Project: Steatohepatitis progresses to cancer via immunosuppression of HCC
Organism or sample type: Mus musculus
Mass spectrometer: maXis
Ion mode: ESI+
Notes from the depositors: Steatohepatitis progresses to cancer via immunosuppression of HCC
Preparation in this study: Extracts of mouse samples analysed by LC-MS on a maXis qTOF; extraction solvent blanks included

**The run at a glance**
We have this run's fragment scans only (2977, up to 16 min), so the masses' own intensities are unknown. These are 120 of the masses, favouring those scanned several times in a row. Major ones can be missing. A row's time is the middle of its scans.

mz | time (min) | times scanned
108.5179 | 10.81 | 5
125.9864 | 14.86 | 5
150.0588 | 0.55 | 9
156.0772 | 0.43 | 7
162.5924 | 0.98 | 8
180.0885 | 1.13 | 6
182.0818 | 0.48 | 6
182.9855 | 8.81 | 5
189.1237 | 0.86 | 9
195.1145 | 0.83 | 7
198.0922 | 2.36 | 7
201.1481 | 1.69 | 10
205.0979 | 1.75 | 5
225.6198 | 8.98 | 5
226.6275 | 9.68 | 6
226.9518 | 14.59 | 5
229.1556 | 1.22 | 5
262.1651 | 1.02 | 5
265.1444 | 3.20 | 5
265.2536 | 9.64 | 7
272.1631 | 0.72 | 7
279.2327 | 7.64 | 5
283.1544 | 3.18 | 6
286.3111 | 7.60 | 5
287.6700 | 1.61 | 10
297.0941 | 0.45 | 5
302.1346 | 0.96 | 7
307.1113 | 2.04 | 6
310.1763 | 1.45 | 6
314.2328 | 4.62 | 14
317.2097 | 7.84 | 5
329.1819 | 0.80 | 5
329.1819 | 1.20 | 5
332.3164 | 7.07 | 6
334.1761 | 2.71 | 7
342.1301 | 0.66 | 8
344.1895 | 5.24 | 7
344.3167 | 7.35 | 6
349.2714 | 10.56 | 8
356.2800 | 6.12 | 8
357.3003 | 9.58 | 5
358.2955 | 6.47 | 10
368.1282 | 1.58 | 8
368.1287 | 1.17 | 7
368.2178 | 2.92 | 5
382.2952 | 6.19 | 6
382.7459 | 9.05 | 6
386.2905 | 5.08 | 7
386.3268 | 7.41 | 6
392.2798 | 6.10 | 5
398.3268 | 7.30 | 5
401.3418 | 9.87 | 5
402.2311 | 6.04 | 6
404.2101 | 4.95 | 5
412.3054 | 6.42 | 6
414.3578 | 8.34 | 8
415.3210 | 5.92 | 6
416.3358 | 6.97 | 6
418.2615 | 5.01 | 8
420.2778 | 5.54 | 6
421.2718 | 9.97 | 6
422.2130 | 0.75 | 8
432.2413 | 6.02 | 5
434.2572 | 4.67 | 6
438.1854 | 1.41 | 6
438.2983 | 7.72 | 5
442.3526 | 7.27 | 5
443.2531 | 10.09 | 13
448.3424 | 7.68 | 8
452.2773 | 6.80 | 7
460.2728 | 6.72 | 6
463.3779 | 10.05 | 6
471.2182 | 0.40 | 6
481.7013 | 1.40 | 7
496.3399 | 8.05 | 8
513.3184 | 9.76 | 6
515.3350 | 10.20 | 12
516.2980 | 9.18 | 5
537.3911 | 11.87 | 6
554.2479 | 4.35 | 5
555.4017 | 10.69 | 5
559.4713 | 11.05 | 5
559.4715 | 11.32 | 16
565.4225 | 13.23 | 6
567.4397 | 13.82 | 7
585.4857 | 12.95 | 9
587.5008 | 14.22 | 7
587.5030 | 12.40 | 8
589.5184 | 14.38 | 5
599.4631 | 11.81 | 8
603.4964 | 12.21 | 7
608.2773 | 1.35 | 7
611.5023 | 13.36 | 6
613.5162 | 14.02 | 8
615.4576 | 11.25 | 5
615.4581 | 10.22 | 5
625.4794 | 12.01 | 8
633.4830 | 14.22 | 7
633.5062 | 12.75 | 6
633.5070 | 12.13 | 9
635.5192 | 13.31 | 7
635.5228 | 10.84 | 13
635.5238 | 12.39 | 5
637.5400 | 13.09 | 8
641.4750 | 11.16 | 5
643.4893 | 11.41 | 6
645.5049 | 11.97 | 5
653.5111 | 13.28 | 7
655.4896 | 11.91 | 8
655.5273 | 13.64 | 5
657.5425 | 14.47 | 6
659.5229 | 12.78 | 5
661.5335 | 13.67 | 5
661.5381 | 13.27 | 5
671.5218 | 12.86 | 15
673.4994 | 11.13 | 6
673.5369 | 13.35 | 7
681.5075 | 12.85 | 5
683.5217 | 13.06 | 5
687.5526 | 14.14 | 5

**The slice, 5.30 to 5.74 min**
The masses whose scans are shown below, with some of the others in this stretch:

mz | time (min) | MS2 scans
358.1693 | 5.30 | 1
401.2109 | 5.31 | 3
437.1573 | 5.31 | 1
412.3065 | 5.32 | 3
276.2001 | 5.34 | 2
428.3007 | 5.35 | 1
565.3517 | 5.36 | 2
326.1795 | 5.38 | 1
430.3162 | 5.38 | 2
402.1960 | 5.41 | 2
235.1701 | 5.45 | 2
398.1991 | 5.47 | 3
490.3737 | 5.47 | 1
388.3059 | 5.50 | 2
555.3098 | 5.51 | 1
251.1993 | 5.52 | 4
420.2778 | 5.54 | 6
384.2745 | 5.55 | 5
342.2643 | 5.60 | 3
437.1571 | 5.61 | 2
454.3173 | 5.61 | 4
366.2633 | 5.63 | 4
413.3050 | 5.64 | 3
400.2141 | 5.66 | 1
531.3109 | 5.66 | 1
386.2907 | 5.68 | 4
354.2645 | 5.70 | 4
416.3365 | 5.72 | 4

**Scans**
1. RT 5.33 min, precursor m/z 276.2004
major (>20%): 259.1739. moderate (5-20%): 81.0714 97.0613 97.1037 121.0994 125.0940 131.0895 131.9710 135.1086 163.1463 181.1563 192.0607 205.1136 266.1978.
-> Formula candidates: C14H30NO2S+ 0.08. Precursor loses NH3 to 259.1739.

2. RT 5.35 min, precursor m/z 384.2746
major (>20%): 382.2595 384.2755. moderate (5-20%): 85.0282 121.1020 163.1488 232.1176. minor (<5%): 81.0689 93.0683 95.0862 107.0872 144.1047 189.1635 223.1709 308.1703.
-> The ion is C21H38NO5+.
Assigned peaks:
m/z 384.2755 C21H38NO5+ (precursor)
m/z 232.1176 C10H18NO5+
m/z 223.1709 C14H23O2+
m/z 189.1635 C14H21+
m/z 163.1488 C12H19+
m/z 121.1020 C9H13+
m/z 95.0862 C7H11+
m/z 85.0282 C4H5O2+
m/z 81.0689 C6H9+

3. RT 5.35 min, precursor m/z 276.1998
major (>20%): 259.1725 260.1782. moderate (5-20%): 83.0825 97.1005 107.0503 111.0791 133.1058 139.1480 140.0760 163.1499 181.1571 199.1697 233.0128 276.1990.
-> Formula candidates: C14H30NO2S+ 0.26. Precursor loses NH3 to 259.1725. Small ions: 139.1480 C10H19+, 97.1005 C7H13+.

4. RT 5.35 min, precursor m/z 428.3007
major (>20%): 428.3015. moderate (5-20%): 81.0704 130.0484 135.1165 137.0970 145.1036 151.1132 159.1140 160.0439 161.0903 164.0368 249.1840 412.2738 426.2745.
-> Tentative composition C23H42NO6+.

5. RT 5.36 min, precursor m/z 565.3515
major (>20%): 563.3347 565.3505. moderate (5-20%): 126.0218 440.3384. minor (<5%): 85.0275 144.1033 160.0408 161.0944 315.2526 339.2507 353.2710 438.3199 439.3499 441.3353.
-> Ion C27H53N2O8S+, likely [M+H]+ of C27H52N2O8S; structure open. Class: Fatty Acyls. A better scan would help confirm this.
Assigned peaks:
m/z 565.3505 C27H53N2O8S+ (precursor)
m/z 441.3353 C24H45N2O5+
m/z 440.3384 C25H46NO5+
m/z 438.3199 C25H44NO5+
m/z 339.2507 C15H35N2O6+
m/z 315.2526 C18H35O4+
m/z 126.0218 C2H8NO3S+
m/z 85.0275 C4H5O2+
Candidates for C27H52N2O8S [M+H]+, with the chance of each:
0.20 C[N+](C)(C)CC(CC(=O)[O-])OC(=O)CCCCCCCCCCCCCCCCC(=O)NCCS(=O)(=O)O (in silico)
0.80 something else

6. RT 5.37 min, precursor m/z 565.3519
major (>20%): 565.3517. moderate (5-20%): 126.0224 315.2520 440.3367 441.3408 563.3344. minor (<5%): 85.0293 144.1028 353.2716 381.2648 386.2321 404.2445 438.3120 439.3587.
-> Ion C27H53N2O8S+, likely [M+H]+ of C27H52N2O8S; structure open. Class: Fatty Acyls.
Assigned peaks:
m/z 565.3517 C27H53N2O8S+ (precursor)
m/z 440.3367 C25H46NO5+
m/z 404.2445 C20H38NO5S+
m/z 386.2321 C20H34O7+•
m/z 353.2716 C24H35NO+•
m/z 315.2520 C18H35O4+
m/z 144.1028 C7H14NO2+
m/z 126.0224 C2H8NO3S+
m/z 85.0293 C4H5O2+
Candidates for C27H52N2O8S [M+H]+, with the chance of each:
0.22 C[N+](C)(C)CC(CC(=O)[O-])OC(=O)CCCCCCCCCCCCCCCCC(=O)NCCS(=O)(=O)O (in silico)
0.78 something else

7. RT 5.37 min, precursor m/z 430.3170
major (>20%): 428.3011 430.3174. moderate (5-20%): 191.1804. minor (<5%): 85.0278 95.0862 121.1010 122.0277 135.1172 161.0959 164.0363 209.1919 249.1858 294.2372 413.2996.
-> Tentative composition C23H44NO6+. A better scan would help confirm this.

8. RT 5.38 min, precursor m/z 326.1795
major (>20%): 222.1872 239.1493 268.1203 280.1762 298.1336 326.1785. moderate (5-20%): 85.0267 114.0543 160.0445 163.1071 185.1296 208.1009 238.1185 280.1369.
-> Tentative composition C17H28NO3S+. Another ion of the same compound would help confirm this.

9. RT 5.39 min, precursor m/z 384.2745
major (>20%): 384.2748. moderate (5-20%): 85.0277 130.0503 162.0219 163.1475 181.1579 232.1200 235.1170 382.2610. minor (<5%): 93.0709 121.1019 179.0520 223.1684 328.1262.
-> The ion is C21H38NO5+.

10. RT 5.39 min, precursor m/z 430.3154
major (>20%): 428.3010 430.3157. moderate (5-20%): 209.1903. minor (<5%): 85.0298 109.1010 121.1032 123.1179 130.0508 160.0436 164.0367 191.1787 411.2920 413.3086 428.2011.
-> Tentative composition C23H44NO6+. A better scan would help confirm this.

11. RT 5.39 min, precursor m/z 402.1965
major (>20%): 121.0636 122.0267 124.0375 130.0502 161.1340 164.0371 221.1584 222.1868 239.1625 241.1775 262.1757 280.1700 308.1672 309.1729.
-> Small ions: 130.0502 C5H8NO3+.

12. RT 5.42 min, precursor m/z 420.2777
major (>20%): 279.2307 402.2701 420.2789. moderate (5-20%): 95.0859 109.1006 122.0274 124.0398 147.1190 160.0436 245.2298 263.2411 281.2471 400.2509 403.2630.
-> Tentative composition C21H42NO5S+.
Assigned peaks:
m/z 420.2789 C21H42NO5S+ (precursor)
m/z 402.2701 C21H40NO4S+ loss of H2O
m/z 281.2471 C18H33O2+
m/z 279.2307 C18H31O2+
m/z 245.2298 C15H33S+
m/z 160.0436 C6H10NO2S+
m/z 124.0398 C6H6NO2+
m/z 122.0274 C3H8NO2S+
m/z 109.1006 C8H13+
m/z 95.0859 C7H11+

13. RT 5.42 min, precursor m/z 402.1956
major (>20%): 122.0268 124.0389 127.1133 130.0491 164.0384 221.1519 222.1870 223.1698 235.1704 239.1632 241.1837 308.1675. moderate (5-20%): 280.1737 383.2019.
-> No confident match or formula.

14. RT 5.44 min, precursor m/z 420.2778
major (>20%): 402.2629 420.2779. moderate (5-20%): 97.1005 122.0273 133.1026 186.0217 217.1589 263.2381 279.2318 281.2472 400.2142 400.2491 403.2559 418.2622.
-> Tentative composition C21H42NO5S+.
Assigned peaks:
m/z 420.2779 C21H42NO5S+ (precursor)
m/z 281.2472 C18H33O2+
m/z 279.2318 C18H31O2+
m/z 263.2381 C18H31O+
m/z 217.1589 C15H21O+
m/z 186.0217 C7H8NO3S+
m/z 122.0273 C3H8NO2S+
m/z 97.1005 C7H13+

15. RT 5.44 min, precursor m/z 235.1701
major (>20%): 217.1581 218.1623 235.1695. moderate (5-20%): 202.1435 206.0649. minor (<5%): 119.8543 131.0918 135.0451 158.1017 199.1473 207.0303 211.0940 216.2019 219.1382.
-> Ion C15H23O2+, likely [M+H]+ of C15H22O2; structure open.
Assigned peaks:
m/z 235.1695 C15H23O2+ (precursor)
m/z 217.1581 C15H21O+ loss of H2O

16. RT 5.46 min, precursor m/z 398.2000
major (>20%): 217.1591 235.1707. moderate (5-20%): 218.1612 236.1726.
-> Tentative composition C20H32NO5S+.
Assigned peaks:
m/z 235.1707 C15H23O2+
m/z 217.1591 C15H21O+

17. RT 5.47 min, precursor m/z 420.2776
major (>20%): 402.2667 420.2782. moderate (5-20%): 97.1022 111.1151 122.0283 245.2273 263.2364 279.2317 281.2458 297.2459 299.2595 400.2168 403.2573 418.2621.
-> Ion C21H42NO5S+, likely [M+H]+ of C21H41NO5S; structure open.
Assigned peaks:
m/z 420.2782 C21H42NO5S+ (precursor)
m/z 402.2667 C21H40NO4S+ loss of H2O
m/z 299.2595 C18H35O3+
m/z 281.2458 C18H33O2+
m/z 279.2317 C18H31O2+
m/z 263.2364 C18H31O+
m/z 245.2273 C18H29+
m/z 122.0283 C3H8NO2S+
m/z 97.1022 C7H13+

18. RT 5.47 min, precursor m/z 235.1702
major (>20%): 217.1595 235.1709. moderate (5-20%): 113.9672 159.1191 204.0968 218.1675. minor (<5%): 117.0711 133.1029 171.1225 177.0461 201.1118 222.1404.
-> Ion C15H23O2+, likely [M+H]+ of C15H22O2; structure open.
Assigned peaks:
m/z 235.1709 C15H23O2+ (precursor)
m/z 218.1675 C15H22O+•
m/z 217.1595 C15H21O+ loss of H2O

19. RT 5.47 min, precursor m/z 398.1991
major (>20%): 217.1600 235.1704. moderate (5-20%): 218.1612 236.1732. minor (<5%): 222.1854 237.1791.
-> Tentative composition C20H32NO5S+.
Assigned peaks:
m/z 235.1704 C15H23O2+
m/z 217.1600 C15H21O+

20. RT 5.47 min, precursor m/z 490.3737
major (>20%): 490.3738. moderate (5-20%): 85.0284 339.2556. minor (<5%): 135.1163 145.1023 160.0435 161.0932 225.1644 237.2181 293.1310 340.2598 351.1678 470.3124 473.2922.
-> Tentative composition C26H52NO7+.

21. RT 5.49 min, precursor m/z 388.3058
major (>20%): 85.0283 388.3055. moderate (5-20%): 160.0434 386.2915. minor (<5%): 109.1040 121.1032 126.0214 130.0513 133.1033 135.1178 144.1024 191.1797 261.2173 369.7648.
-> Fragments are those of a acylcarnitine. Mass fits CAR 14:0;O, C21H41NO5, as [M+H]+.
Assigned peaks:
m/z 388.3055 C21H42NO5+ (precursor)
m/z 191.1797 C14H23+
m/z 144.1024 C7H14NO2+
m/z 135.1178 C10H15+
m/z 85.0283 C4H5O2+

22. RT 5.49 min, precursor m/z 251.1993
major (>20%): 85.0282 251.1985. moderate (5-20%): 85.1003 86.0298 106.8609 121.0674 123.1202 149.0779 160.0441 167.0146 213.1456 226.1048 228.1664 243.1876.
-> Small ions: 85.1003 C6H13+, 85.0282 C4H5O2+.

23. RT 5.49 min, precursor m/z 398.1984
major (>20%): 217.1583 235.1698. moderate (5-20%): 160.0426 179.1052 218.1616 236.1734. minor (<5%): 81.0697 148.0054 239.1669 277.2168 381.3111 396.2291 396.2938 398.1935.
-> Tentative composition C20H32NO5S+.
Assigned peaks:
m/z 235.1698 C15H23O2+
m/z 217.1583 C15H21O+
m/z 160.0426 C6H10NO2S+
m/z 148.0054 C4H6NO3S+
m/z 81.0697 C6H9+

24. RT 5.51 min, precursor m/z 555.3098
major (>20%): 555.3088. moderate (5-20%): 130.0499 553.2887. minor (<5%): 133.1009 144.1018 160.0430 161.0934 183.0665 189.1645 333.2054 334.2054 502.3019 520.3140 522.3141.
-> Small ions: 133.1009 C10H13+, 130.0499 C5H8NO3+.

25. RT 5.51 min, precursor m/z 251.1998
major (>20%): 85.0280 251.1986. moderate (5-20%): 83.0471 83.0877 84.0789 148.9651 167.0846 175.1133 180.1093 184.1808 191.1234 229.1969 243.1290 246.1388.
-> Small ions: 85.0280 C4H5O2+.

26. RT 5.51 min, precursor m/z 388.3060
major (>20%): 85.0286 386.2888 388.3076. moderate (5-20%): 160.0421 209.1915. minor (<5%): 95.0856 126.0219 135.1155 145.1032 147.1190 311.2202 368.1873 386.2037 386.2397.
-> acylcarnitine; CAR 14:0;O; C21H41NO5; [M+H]+.
Assigned peaks:
m/z 388.3076 C21H42NO5+ (precursor)
m/z 311.2202 C18H31O4+
m/z 209.1915 C14H25O+
m/z 95.0856 C7H11+
m/z 85.0286 C4H5O2+

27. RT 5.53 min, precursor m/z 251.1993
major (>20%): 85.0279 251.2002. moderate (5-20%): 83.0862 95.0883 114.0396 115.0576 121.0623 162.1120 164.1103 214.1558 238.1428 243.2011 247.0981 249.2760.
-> Small ions: 85.0279 C4H5O2+, 83.0862 C6H11+.

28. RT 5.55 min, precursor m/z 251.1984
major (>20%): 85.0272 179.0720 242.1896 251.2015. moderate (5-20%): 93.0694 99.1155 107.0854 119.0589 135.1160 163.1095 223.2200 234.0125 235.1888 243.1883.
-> Small ions: 93.0694 C7H9+.

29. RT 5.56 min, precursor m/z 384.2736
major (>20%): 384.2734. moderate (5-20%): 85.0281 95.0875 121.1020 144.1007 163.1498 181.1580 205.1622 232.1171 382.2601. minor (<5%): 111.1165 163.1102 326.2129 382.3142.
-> Tentative composition C21H38NO5+.

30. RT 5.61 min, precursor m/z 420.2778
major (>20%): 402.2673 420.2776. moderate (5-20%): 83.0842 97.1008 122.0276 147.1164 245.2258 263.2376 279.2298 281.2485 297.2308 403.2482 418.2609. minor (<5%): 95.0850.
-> Ion C21H42NO5S+, likely [M+H]+ of C21H41NO5S; structure open.
Assigned peaks:
m/z 420.2776 C21H42NO5S+ (precursor)
m/z 402.2673 C21H40NO4S+ loss of H2O
m/z 281.2485 C18H33O2+
m/z 263.2376 C18H31O+
m/z 245.2258 C18H29+
m/z 147.1164 C11H15+
m/z 122.0276 C3H8NO2S+
m/z 97.1008 C7H13+
m/z 95.0850 C7H11+

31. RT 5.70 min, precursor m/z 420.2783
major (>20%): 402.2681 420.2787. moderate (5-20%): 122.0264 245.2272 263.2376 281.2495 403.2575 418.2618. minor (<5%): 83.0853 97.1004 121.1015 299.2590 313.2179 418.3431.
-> Ion C21H42NO5S+, likely [M+H]+ of C21H41NO5S; structure open.
Assigned peaks:
m/z 420.2787 C21H42NO5S+ (precursor)
m/z 402.2681 C21H40NO4S+ loss of H2O
m/z 313.2179 C18H33O2S+
m/z 299.2590 C18H35O3+
m/z 281.2495 C18H33O2+
m/z 263.2376 C18H31O+
m/z 245.2272 C18H29+
m/z 122.0264 C3H8NO2S+
m/z 121.1015 C9H13+
m/z 97.1004 C7H13+
m/z 83.0853 C6H11+

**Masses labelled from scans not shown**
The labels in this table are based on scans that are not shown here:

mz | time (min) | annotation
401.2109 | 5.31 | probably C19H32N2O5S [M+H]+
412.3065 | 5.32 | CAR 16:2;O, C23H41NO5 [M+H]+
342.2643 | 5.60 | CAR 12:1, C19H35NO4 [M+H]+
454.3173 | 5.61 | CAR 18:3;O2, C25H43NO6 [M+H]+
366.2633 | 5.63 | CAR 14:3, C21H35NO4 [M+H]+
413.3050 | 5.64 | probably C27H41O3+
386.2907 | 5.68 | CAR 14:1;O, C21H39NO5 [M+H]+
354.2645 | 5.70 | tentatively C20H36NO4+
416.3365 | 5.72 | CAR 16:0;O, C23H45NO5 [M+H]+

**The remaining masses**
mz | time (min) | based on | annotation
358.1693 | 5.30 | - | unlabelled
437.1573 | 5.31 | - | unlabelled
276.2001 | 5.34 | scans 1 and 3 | unlabelled
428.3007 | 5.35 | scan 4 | tentatively C23H42NO6+
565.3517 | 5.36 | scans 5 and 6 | probably C27H52N2O8S [M+H]+
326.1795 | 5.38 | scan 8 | tentatively C17H28NO3S+
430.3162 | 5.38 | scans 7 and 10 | tentatively C23H44NO6+
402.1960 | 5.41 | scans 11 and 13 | unlabelled
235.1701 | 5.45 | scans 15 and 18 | probably C15H22O2 [M+H]+
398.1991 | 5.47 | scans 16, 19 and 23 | tentatively C20H32NO5S+
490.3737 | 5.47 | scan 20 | tentatively C26H52NO7+
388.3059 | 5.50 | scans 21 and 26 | CAR 14:0;O, C21H41NO5 [M+H]+
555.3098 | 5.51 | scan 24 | unlabelled
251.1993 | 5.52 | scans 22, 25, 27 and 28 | unlabelled
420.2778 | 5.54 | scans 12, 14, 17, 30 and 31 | probably C21H41NO5S [M+H]+
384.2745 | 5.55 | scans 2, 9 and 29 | C21H38NO5+
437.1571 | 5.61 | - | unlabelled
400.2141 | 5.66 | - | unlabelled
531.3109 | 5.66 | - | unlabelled